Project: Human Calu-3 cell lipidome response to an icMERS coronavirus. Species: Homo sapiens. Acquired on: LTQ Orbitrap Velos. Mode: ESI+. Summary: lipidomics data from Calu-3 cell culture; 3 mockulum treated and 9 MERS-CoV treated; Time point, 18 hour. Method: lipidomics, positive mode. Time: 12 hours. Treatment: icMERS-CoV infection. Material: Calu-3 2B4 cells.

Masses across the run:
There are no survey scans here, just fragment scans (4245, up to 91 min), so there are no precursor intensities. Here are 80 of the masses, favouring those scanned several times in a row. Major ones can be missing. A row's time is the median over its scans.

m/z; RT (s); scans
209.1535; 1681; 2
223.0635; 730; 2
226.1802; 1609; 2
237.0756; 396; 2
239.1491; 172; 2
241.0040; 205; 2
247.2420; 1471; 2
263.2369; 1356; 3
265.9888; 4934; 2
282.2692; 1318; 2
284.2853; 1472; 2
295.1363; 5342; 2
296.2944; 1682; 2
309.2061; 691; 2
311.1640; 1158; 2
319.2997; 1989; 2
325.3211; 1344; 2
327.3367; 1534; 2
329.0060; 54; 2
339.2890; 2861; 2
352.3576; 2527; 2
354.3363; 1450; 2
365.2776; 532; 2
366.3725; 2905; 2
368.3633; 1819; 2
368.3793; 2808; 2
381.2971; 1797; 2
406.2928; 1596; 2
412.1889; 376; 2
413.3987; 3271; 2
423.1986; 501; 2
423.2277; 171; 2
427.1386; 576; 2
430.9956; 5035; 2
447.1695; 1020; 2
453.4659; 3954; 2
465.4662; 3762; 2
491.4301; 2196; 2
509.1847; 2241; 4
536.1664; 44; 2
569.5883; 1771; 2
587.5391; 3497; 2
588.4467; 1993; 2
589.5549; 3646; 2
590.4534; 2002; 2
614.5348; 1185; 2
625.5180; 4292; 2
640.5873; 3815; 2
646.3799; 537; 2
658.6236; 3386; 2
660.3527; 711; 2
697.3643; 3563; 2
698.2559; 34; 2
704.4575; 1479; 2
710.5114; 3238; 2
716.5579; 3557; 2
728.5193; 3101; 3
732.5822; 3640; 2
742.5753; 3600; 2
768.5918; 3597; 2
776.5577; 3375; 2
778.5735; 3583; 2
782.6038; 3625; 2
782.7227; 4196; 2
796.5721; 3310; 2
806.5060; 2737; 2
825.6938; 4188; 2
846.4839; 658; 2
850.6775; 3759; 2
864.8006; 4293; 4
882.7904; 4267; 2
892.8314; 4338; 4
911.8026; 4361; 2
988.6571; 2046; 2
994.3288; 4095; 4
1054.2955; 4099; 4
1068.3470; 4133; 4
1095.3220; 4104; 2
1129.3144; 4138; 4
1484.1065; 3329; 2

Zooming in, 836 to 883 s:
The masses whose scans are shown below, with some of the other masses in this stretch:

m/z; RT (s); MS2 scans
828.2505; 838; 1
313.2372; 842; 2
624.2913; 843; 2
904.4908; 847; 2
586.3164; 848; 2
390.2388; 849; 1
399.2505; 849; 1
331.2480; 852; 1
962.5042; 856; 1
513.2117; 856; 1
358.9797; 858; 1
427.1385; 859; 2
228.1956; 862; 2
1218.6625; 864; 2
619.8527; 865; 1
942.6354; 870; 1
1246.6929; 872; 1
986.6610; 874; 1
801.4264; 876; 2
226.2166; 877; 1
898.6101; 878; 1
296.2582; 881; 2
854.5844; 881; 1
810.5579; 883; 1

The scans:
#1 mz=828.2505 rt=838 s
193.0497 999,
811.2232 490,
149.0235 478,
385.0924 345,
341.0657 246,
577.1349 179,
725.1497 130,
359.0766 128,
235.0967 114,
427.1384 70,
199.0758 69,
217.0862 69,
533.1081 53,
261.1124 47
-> Ion C43H42NO16+, likely [M+NH4]+ of C43H38O16; structure open. Confidence 0.82.
Peaks: m/z 149.0235 C8H5O3+; m/z 193.0497 C10H9O4+; m/z 199.0758 C13H11O2+; m/z 217.0862 C13H13O3+; m/z 235.0967 C13H15O4+; m/z 261.1124 C15H17O4+; m/z 341.0657 C18H13O7+; m/z 359.0766 C18H15O8+; m/z 385.0924 C20H17O8+; m/z 427.1384 C23H23O8+; m/z 533.1081 C28H21O11+; m/z 577.1349 C30H25O12+; m/z 725.1497 C38H29O15+; m/z 811.2232 C43H39O16+ (NH3 lost)

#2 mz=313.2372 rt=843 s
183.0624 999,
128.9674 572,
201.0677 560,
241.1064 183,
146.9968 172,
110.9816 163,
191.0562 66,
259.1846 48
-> Composition C18H33O4+; not identified further. A better scan would help confirm this. Some main peaks are unassigned, so the spectrum may be mixed.

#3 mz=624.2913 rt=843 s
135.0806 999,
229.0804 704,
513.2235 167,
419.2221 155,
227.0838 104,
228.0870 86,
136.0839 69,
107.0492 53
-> Low-mass fragments fit 135.0806 C9H11O+, 107.0492 C7H7O+. No formula scored well. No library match.

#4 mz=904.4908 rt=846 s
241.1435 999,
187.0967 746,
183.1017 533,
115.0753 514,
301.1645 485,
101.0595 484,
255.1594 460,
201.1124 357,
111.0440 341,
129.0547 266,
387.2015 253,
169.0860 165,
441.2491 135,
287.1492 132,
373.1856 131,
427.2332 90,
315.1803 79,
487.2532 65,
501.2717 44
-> Low-mass fragments fit 129.0547 C6H9O3+, 115.0753 C6H11O2+, 111.0440 C6H7O2+, 101.0595 C5H9O2+. No formula scored well. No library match.

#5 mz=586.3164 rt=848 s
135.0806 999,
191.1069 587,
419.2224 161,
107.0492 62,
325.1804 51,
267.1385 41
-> [M+NH4]+ of C36H40O6; best candidate, uncertain: CC(C)(c1ccc(O)cc1)c1ccc(OCC(O)COc2ccc(C(C)(C)c3ccc(OCC4CO4)cc3)cc2)cc1. Confidence 0.57. Class: Benzene and substituted derivatives.
Chance of each structure for C36H40O6 [M+NH4]+: CC(C)(c1ccc(O)cc1)c1ccc(OCC(O)COc2ccc(C(C)(C)c3ccc(OCC4CO4)cc3)cc2)cc1, p=0.57; CC1(C)c2ccc(cc2)OCC(O)COc2ccc(cc2)C(C)(C)c2ccc(cc2)OCC(O)COc2ccc1cc2, p=0.12; not listed, p=0.31
Peaks: m/z 107.0492 C7H7O+; m/z 135.0806 C9H11O+; m/z 191.1069 C12H15O2+; m/z 267.1385 C18H19O2+; m/z 325.1804 C21H25O3+; m/z 419.2224 C27H31O4+

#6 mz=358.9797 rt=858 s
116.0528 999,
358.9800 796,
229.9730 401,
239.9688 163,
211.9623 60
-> Probably not a sample metabolite as such: aluminium adduct ion, AlC15H8O7S+. Confidence 0.62.

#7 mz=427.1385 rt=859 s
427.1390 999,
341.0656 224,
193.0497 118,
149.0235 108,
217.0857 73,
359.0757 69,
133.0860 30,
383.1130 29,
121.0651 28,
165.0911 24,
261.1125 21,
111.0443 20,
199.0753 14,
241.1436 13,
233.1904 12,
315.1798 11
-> Tentative composition C23H23O8+. Confidence 0.82.
Peaks: m/z 111.0443 C6H7O2+; m/z 121.0651 C8H9O+; m/z 133.0860 C6H13O3+; m/z 149.0235 C8H5O3+; m/z 165.0911 C10H13O2+; m/z 193.0497 C10H9O4+; m/z 199.0753 C13H11O2+; m/z 217.0857 C13H13O3+; m/z 261.1125 C15H17O4+; m/z 341.0656 C18H13O7+ (C5H10O lost); m/z 359.0757 C18H15O8+ (C5H8 lost); m/z 383.1130 C21H19O7+ (C2H4O lost); m/z 427.1390 precursor

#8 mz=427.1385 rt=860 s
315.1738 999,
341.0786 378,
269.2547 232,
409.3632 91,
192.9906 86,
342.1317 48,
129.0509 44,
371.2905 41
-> Tentative composition C23H23O8+. A better scan would help confirm this.

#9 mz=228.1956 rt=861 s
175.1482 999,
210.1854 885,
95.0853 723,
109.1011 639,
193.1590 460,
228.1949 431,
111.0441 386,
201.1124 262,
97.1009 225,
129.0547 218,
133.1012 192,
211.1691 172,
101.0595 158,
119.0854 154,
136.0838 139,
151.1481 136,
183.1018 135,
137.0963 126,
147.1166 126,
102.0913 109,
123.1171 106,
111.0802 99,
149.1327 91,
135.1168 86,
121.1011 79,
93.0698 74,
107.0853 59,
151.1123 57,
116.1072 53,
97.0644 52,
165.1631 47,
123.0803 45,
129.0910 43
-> Composition C13H26NO2+; not identified further. Confidence 1.00.
Peaks: m/z 93.0698 C7H9+; m/z 95.0853 C7H11+; m/z 97.0644 C6H9O+; m/z 97.1009 C7H13+; m/z 101.0595 C5H9O2+; m/z 102.0913 C5H12NO+; m/z 107.0853 C8H11+; m/z 109.1011 C8H13+; m/z 111.0441 C6H7O2+; m/z 111.0802 C7H11O+; m/z 116.1072 C6H14NO+; m/z 119.0854 C9H11+; m/z 121.1011 C9H13+; m/z 123.0803 C8H11O+; m/z 123.1171 C9H15+; m/z 129.0910 C7H13O2+ (C6H13N lost); m/z 133.1012 C10H13+; m/z 135.1168 C10H15+; m/z 147.1166 C11H15+; m/z 149.1327 C11H17+; m/z 151.1123 C10H15O+; m/z 151.1481 C11H19+ (C2H7NO2 lost); m/z 165.1631 C12H21+ (CH5NO2 lost); m/z 175.1482 C13H19+ (2 H2O + NH3 lost); m/z 193.1590 C13H21O+ (H2O + NH3 lost); m/z 210.1854 C13H24NO+ (H2O lost); m/z 211.1691 C13H23O2+ (NH3 lost); m/z 228.1949 precursor

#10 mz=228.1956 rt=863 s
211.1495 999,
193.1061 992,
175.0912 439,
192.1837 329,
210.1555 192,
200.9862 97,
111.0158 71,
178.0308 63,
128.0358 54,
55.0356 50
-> Composition C13H26NO2+; not identified further. A better scan would help confirm this. Some main peaks are unassigned, so the spectrum may be mixed.

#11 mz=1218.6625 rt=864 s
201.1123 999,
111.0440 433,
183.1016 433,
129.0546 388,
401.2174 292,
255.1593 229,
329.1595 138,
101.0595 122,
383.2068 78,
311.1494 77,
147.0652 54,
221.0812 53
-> Low-mass fragments fit 147.0652 C6H11O4+, 129.0546 C6H9O3+, 111.0440 C6H7O2+, 101.0595 C5H9O2+. No formula scored well. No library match.

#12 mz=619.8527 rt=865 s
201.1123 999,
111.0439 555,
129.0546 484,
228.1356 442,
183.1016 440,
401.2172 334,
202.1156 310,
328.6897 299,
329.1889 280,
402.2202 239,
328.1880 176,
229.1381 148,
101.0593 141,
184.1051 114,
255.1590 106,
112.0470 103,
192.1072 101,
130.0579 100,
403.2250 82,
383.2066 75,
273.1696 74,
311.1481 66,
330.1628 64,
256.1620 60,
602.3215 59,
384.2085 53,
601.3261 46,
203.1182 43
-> Low-mass fragments fit 129.0546 C6H9O3+, 111.0439 C6H7O2+. No formula scored well. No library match.

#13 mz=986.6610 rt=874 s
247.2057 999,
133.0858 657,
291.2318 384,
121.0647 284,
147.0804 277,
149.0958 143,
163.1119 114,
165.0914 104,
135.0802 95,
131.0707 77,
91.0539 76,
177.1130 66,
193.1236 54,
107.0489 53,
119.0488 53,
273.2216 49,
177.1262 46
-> [M+NH4]+ of C49H92O18; best candidate, uncertain: CCCCCCCCCc1ccc(OCCOCCOCCOCCOCCOCCOCCOCCOCCOCCOCCOCCOCCOCCOCCOCCOCCO)cc1. Confidence 0.58.
Chance of each structure for C49H92O18 [M+NH4]+: CCCCCCCCCc1ccc(OCCOCCOCCOCCOCCOCCOCCOCCOCCOCCOCCOCCOCCOCCOCCOCCOCCO)cc1, p=0.58; not listed, p=0.42
Peaks: m/z 91.0539 C7H7+; m/z 107.0489 C7H7O+; m/z 119.0488 C8H7O+; m/z 121.0647 C8H9O+; m/z 131.0707 C6H11O3+; m/z 133.0858 C6H13O3+; m/z 135.0802 C9H11O+; m/z 147.0804 C10H11O+; m/z 149.0958 C10H13O+; m/z 163.1119 C11H15O+; m/z 165.0914 C10H13O2+; m/z 177.1130 C8H17O4+; m/z 247.2057 C17H27O+; m/z 273.2216 C19H29O+; m/z 291.2318 C19H31O2+

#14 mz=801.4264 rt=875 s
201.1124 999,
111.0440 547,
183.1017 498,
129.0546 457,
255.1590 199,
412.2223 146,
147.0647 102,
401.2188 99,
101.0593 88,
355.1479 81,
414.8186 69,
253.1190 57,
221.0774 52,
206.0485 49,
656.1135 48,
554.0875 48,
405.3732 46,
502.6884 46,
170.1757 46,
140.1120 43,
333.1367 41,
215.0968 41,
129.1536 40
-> Tentative composition C40H65O16+. Confidence 0.82.
Chance of each structure: (AA-BD)2 cylic, O=C1CCCCC(=O)OCCCCOC(=O)CCCCC(=O)OCCCCO1 as [2M+H]+, p=0.17; O=C1CCCCC(=O)OCCCCOC(=O)CCCCC(=O)OCCCCOC(=O)CCCCC(=O)OCCCCOC(=O)CCCCC(=O)OCCCCO1 as [M+H]+, p=0.11; CC1COC(=O)CCCCC(=O)OCC(C)COC(=O)CCCCC(=O)OC1 as [2M+H]+ (in silico), p=0.03; CC1OC(=O)CCCCC(=O)OC(C)C(C)OC(=O)CCCCC(=O)OC1C as [2M+H]+ (in silico), p=0.03; not listed, p=0.66
Peaks: m/z 101.0593 C5H9O2+; m/z 111.0440 C6H7O2+; m/z 129.0546 C6H9O3+; m/z 147.0647 C6H11O4+; m/z 183.1017 C10H15O3+; m/z 201.1124 C10H17O4+; m/z 255.1590 C14H23O4+; m/z 355.1479 C28H19+; m/z 401.2188 C20H33O8+; m/z 405.3732 C27H49O2+

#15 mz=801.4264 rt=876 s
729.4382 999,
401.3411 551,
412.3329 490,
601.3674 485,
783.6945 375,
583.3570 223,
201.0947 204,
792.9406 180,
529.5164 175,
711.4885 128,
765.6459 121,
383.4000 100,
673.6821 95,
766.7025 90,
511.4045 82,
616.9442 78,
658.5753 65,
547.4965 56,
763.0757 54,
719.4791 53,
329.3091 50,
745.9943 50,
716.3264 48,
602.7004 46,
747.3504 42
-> Tentative composition C40H65O16+. A better scan would help confirm this.

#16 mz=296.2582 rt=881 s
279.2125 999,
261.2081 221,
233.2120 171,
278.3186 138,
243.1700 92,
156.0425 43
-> Composition C18H34NO2+; not identified further. A better scan would help confirm this. Some main peaks are unassigned, so the spectrum may be mixed.

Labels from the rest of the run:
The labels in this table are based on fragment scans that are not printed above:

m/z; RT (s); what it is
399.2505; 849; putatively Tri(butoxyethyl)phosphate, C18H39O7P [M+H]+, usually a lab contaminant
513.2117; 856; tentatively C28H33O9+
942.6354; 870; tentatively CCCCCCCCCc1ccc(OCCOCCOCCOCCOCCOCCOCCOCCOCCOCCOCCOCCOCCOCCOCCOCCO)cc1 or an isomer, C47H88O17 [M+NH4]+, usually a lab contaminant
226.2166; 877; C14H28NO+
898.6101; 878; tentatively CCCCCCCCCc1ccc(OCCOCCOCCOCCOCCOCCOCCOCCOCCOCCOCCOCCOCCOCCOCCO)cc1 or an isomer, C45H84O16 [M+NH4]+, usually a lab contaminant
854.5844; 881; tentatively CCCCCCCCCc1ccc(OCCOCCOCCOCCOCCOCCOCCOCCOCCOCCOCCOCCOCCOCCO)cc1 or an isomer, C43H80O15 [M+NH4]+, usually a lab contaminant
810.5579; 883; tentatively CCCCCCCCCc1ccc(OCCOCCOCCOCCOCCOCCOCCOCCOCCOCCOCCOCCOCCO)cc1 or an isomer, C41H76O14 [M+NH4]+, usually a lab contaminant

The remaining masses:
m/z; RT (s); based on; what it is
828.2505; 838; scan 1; probably C43H38O16 [M+NH4]+
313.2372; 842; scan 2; probably C18H33O4+ (the spectrum may be mixed)
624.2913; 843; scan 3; unknown
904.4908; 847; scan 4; unknown
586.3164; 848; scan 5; tentatively CC(C)(c1ccc(O)cc1)c1ccc(OCC(O)COc2ccc(C(C)(C)c3ccc(OCC4CO4)cc3)cc2)cc1, C36H40O6 [M+NH4]+, usually a lab contaminant
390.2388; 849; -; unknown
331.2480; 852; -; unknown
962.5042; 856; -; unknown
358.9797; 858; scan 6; probably an aluminium adduct ion
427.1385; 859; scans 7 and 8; tentatively C23H23O8+
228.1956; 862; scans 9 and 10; C13H26NO2+
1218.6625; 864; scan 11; unknown
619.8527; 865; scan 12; unknown
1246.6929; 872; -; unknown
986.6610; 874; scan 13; tentatively CCCCCCCCCc1ccc(OCCOCCOCCOCCOCCOCCOCCOCCOCCOCCOCCOCCOCCOCCOCCOCCOCCO)cc1, C49H92O18 [M+NH4]+, usually a lab contaminant
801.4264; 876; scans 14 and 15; tentatively C40H65O16+
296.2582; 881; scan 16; probably C18H34NO2+ (the spectrum may be mixed)